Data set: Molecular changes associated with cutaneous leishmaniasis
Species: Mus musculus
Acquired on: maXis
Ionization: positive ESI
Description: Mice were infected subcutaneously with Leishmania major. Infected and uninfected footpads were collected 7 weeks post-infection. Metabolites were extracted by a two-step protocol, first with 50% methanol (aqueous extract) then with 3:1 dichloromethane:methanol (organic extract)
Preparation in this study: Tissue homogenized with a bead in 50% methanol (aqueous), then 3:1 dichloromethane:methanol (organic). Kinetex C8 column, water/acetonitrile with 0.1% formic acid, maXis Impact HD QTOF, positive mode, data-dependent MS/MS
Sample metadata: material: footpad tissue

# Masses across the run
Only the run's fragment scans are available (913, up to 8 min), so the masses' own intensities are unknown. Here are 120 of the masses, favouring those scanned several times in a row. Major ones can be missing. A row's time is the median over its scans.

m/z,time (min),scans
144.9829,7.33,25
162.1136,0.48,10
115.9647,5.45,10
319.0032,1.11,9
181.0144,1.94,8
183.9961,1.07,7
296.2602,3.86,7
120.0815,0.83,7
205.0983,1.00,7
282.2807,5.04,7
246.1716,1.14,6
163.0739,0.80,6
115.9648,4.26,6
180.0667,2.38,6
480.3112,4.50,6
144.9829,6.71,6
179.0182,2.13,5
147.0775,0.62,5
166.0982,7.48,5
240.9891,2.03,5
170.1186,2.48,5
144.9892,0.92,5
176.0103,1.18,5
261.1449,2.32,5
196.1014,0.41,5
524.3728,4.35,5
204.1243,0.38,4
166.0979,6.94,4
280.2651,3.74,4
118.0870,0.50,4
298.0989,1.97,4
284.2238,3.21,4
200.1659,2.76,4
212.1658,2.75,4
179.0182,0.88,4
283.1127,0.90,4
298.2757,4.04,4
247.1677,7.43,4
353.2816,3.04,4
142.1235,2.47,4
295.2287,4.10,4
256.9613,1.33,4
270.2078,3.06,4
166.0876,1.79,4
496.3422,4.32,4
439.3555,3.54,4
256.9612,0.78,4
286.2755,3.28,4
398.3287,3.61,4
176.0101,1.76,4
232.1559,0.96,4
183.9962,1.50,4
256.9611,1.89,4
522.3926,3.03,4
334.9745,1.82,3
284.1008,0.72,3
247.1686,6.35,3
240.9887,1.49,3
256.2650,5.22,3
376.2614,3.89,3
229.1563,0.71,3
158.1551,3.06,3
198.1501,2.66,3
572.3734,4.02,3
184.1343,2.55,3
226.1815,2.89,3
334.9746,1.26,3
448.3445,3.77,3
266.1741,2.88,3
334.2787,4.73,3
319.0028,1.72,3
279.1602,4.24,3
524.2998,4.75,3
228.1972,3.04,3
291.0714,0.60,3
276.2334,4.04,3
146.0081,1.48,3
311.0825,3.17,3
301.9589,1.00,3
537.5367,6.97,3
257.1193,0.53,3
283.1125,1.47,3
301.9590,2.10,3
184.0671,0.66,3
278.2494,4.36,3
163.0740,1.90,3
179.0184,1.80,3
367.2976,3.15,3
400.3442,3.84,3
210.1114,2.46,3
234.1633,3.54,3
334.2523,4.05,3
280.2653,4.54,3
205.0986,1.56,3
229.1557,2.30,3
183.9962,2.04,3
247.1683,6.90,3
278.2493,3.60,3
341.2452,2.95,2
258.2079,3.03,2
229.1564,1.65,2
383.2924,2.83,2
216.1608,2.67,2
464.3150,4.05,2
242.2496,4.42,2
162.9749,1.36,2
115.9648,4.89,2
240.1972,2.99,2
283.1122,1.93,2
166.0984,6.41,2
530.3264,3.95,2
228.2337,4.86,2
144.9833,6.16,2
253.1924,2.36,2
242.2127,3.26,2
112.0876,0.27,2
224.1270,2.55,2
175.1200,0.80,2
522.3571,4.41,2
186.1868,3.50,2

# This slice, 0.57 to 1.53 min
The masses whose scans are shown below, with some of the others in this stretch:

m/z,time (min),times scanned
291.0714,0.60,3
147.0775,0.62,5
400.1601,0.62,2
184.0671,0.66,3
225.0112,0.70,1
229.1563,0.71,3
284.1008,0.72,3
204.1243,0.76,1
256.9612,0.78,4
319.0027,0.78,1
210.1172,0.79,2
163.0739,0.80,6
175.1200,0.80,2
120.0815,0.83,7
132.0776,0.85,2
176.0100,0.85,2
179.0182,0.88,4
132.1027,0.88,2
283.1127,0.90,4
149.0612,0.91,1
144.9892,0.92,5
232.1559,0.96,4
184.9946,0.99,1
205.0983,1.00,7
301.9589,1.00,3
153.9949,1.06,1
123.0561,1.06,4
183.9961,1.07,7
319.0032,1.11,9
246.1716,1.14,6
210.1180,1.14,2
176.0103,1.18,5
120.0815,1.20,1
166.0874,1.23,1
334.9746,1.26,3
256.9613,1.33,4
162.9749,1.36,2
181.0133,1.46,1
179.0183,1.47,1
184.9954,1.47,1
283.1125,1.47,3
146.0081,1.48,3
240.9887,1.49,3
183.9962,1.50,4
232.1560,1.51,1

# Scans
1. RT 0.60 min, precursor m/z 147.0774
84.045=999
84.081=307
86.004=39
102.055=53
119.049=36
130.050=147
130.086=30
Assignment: Likely Glutamine, NC(=O)CCC(N)C(=O)O (C5H10N2O3, [M+H]+).
Candidates for C5H10N2O3 [M+H]+, with the chance of each: Glutamine, NC(=O)CCC(N)C(=O)O 0.76; something else 0.24
Peak formulas, by exact mass: 84.045 = C4H6NO+ (CH5NO2 lost); 102.055 = C4H8NO2+ (CH3NO lost); 130.050 = C5H8NO3+ (NH3 lost)

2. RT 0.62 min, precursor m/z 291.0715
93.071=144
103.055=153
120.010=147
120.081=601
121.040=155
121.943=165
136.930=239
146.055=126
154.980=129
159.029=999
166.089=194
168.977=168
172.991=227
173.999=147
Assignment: [M+Na]+ of C10H12N4O5; best candidate, uncertain: Inosine, O=c1nc[nH]c2c1ncn2C1OC(CO)C(O)C1O. A better scan would help confirm this.
Candidates for C10H12N4O5 [M+Na]+, with the chance of each: Inosine, O=c1nc[nH]c2c1ncn2C1OC(CO)C(O)C1O 0.54; Allopurinol riboside, OCC1OC(n2ncc3c(O)ncnc32)C(O)C1O 0.05; something else 0.41
Peak formulas, by exact mass: 93.071 = C7H9+; 103.055 = C8H7+; 120.081 = C8H10N+; 121.040 = C6H5N2O+

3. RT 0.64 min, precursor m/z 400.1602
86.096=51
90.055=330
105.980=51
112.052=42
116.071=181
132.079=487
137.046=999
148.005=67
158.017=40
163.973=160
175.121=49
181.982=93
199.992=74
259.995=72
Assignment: Low-mass fragments fit 116.071 C5H10NO2+, 90.055 C3H8NO2+, 86.096 C5H12N+.

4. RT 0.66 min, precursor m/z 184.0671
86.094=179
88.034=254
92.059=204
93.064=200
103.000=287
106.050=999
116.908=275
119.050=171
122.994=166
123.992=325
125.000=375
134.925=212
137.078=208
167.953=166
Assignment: Low-mass fragments fit 106.050 C3H8NO3+.

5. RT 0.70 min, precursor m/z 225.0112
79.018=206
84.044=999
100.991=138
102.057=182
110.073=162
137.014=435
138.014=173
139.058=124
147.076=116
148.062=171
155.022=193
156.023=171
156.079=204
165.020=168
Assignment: Not annotated.

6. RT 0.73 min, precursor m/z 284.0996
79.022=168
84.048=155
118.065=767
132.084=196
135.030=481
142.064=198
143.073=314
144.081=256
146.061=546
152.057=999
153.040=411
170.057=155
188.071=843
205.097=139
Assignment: Ion formula probably C10H14N5O5+.
Candidates for C10H13N5O5 [M+H]+, with the chance of each: Guanosine, Nc1nc2c(ncn2C2OC(CO)C(O)C2O)c(=O)[nH]1 0.26; Nc1nc2c(ncn2CC2OC(O)C(O)C2O)c(=O)[nH]1 0.05; something else 0.69
Peak formulas, by exact mass: 118.065 = C8H8N+; 152.057 = C5H6N5O+; 153.040 = C5H5N4O2+; 170.057 = C6H8N3O3+

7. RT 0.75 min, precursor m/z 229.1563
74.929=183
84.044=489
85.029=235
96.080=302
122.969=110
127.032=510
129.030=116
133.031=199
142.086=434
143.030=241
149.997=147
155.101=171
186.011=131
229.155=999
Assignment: Low-mass fragments fit 85.029 C4H5O2+.

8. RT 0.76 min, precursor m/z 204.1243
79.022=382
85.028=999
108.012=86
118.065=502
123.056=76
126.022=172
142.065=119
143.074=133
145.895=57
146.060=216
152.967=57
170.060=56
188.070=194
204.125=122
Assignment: Ion formula C9H18NO4+; adduct and structure open. A better scan would help confirm this.
Peak formulas, by exact mass: 85.028 = C4H5O2+; 118.065 = C8H8N+; 204.125 = C9H18NO4+ precursor

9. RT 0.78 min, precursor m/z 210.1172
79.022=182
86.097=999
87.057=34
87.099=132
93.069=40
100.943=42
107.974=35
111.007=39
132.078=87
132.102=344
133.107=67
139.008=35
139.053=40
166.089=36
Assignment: Tentative formulas, best first: C8H20NO3S+, score 0.59. The first would be C8H19NO3S as [M+H]+. If C8H20NO3S+: fragments: 132.102 C6H14NO2+, 93.069 C7H9+, 86.097 C5H12N+, 79.022 C2H7OS+.

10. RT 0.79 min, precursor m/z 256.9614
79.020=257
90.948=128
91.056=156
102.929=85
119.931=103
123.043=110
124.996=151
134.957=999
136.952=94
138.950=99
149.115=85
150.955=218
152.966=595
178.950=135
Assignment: Reads as inorganic or metal-containing ion. A better scan would help confirm this.

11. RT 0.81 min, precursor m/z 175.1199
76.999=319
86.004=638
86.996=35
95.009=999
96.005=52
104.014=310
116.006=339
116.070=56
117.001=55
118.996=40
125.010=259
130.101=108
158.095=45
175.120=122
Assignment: Ion formula C6H15N4O2+; adduct and structure open. Some main peaks are unassigned, so the spectrum may be mixed.

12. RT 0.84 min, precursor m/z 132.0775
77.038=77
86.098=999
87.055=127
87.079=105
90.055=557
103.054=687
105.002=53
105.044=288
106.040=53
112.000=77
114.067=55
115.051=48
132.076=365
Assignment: Likely Creatine, CN(CC(=O)O)C(=N)N (C4H9N3O2, [M+H]+). Some main peaks are unassigned, so the spectrum may be mixed.

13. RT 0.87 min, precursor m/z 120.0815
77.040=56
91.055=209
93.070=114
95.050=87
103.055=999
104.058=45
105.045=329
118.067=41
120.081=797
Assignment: Ion formula C8H10N+; adduct and structure open.
Peak formulas, by exact mass: 77.040 = C6H5+ (C2H5N lost); 91.055 = C7H7+ (CH3N lost); 93.070 = C7H9+ (HCN lost); 103.055 = C8H7+ (NH3 lost); 120.081 = C8H10N+ precursor

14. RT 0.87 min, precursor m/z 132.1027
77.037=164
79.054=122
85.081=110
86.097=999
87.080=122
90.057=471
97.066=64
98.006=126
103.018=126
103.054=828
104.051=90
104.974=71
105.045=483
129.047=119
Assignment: Ion C6H14NO2+, likely [M+H]+ of C6H13NO2; structure open. Some main peaks are unassigned, so the spectrum may be mixed.

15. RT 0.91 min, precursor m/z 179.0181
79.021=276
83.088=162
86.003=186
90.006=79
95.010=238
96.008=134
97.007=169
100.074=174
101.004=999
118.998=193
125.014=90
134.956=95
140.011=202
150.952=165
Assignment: Ion formula probably C4H12NaO2S2+. This spectrum alone may not be enough to confirm it.
Peak formulas, by exact mass: 79.021 = C2H7OS+ (C2H5NaOS lost); 101.004 = C2H6NaOS+ (C2H6OS lost); 118.998 = C4H7S2+; 134.956 = CH4NaO2S2+ (C3H8 lost)

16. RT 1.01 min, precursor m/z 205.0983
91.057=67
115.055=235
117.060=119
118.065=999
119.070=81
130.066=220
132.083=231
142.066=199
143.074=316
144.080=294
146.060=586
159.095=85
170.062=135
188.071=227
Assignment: Tryptophan, C11H12N2O2, [M+H]+, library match (level 2). SMILES NC(Cc1c[nH]c2ccccc12)C(=O)O.
Peak formulas, by exact mass: 115.055 = C9H7+ (C2H6N2O2 lost); 118.065 = C8H8N+ (*c1c[nH]c2ccccc12); 130.066 = C9H8N+ indolylmethyl (quinolinium); 132.083 = C9H10N+ (*Cc1c[nH]c2ccccc12); 142.066 = C10H8N+ (CH5NO2 lost); 144.080 = C10H10N+ (CH3NO2 lost); 146.060 = C9H8NO+ (C2H5NO lost); 188.071 = C11H10NO2+ (NH3 lost)

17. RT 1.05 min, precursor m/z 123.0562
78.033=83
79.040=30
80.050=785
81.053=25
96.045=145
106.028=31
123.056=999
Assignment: Nicotinamide, NC(=O)c1cccnc1; C6H6N2O, [M+H]+. No standard was run.
Candidates for C6H6N2O [M+H]+, with the chance of each: Nicotinamide, NC(=O)c1cccnc1 0.90; something else 0.10
Peak formulas, by exact mass: 78.033 = C5H4N+ (CH3NO lost); 80.050 = C5H6N+ (HNCO lost); 96.045 = C5H6NO+ (HCN lost); 123.056 = C6H7N2O+ precursor

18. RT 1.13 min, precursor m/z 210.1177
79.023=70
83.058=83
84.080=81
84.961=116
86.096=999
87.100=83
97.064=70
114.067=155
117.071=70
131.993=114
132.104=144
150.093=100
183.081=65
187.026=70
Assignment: Low-mass fragments fit 86.096 C5H12N+.

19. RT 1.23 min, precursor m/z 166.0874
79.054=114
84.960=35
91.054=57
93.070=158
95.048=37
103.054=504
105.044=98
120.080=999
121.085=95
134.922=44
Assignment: Tentative: Phenylalanine (C9H11NO2, [M+H]+), NC(Cc1ccccc1)C(=O)O, or a close isomer.
Peak formulas, by exact mass: 79.054 = C6H7+ (C3H5NO2 lost); 91.054 = C7H7+ (C2H5NO2 lost); 93.070 = C7H9+ (C2H3NO2 lost); 95.048 = C6H7O+ (C3H5NO lost); 103.054 = C8H7+ (CH5NO2 lost); 120.080 = C8H10N+ (CH2O2 lost)

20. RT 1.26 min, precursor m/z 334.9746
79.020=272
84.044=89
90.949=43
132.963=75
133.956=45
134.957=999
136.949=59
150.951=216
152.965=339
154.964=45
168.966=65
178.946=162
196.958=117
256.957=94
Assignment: Reads as inorganic or metal-containing ion.

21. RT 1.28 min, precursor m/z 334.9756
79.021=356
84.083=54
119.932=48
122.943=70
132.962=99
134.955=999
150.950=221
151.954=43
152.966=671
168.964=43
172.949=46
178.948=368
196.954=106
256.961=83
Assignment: Reads as inorganic or metal-containing ion.

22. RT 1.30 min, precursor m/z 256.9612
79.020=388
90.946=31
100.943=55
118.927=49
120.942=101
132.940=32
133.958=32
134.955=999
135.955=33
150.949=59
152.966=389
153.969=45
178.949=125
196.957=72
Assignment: Reads as inorganic or metal-containing ion.

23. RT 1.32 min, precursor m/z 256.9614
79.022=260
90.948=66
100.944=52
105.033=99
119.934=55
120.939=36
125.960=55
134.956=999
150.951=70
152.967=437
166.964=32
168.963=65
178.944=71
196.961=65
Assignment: Reads as inorganic or metal-containing ion.

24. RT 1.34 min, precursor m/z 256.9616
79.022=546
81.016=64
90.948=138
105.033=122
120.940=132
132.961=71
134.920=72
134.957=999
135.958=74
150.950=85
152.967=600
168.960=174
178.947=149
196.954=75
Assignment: Reads as inorganic or metal-containing ion.

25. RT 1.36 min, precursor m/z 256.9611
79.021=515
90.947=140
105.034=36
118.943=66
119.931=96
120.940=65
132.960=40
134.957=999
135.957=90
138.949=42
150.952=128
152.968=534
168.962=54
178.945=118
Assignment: Reads as inorganic or metal-containing ion.

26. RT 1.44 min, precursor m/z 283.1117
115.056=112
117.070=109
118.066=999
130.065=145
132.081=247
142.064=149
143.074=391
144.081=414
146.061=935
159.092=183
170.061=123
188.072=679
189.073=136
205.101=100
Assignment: Low-mass fragments fit 144.081 C10H10N+, 118.066 C8H8N+. Tentative formulas, best first: C13H19N2O3S+, score 0.23.

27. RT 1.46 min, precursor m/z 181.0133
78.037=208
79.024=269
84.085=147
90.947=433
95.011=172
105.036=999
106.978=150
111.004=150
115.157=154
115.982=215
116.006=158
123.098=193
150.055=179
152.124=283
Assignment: Unassigned.

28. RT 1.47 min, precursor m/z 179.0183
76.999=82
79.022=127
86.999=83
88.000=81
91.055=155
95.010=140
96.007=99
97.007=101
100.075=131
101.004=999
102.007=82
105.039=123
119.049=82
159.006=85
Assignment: Ion formula probably C4H12NaO2S2+. This spectrum alone may not be enough to confirm it.
Peak formulas, by exact mass: 79.022 = C2H7OS+ (C2H5NaOS lost); 101.004 = C2H6NaOS+ (C2H6OS lost)

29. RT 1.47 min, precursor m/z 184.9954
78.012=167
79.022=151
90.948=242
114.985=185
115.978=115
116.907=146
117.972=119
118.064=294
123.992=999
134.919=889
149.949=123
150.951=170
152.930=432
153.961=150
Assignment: Reads as inorganic or metal-containing ion.

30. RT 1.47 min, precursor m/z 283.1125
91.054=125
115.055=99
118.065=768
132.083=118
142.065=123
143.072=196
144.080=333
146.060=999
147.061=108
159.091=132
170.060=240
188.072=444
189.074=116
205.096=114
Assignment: Low-mass fragments fit 115.055 C9H7+. Tentative formulas, best first: C13H19N2O3S+, score 0.30.

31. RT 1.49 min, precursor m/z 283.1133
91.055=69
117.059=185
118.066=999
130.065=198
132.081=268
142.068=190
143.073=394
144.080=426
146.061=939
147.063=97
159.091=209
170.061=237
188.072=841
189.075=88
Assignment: Low-mass fragments fit 118.066 C8H8N+. Tentative formulas, best first: C13H19N2O3S+, score 0.23.

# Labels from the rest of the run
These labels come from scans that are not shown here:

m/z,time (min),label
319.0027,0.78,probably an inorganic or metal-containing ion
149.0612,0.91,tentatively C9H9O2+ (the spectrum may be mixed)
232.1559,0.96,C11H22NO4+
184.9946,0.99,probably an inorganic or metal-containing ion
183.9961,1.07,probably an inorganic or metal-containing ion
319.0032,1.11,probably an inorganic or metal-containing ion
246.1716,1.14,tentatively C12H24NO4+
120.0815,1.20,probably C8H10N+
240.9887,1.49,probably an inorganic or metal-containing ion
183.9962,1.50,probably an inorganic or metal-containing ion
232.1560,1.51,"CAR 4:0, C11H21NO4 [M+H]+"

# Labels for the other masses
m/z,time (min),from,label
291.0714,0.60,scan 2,"tentatively Inosine, C10H12N4O5 [M+Na]+"
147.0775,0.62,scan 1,"likely Glutamine, C5H10N2O3 [M+H]+"
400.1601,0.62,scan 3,unassigned
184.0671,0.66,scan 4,unassigned
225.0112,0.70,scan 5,unassigned
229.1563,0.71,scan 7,unassigned
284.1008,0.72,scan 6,tentatively C10H14N5O5+
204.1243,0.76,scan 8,probably C9H18NO4+
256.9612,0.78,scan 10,probably an inorganic or metal-containing ion
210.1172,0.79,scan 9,unassigned
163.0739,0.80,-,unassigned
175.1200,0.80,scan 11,probably C6H15N4O2+ (the spectrum may be mixed)
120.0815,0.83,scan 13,C8H10N+
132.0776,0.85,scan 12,"likely Creatine, C4H9N3O2 [M+H]+ (the spectrum may be mixed)"
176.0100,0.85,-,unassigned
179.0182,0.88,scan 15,tentatively C4H12NaO2S2+
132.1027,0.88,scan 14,probably C6H13NO2 [M+H]+ (the spectrum may be mixed)
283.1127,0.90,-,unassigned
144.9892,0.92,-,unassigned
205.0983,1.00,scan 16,"putatively Tryptophan, C11H12N2O2 [M+H]+"
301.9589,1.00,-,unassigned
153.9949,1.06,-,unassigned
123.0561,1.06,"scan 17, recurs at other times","Nicotinamide, C6H6N2O [M+H]+ (perhaps background, or a peak's tail)"
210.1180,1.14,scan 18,unassigned
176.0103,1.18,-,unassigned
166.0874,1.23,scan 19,"tentatively Phenylalanine or an isomer, C9H11NO2 [M+H]+"
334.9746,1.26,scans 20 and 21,probably an inorganic or metal-containing ion
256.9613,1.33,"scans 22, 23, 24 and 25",probably an inorganic or metal-containing ion
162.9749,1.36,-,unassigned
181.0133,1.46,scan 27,unassigned
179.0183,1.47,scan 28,tentatively C4H12NaO2S2+
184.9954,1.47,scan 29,probably an inorganic or metal-containing ion
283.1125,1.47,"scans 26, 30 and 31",unassigned
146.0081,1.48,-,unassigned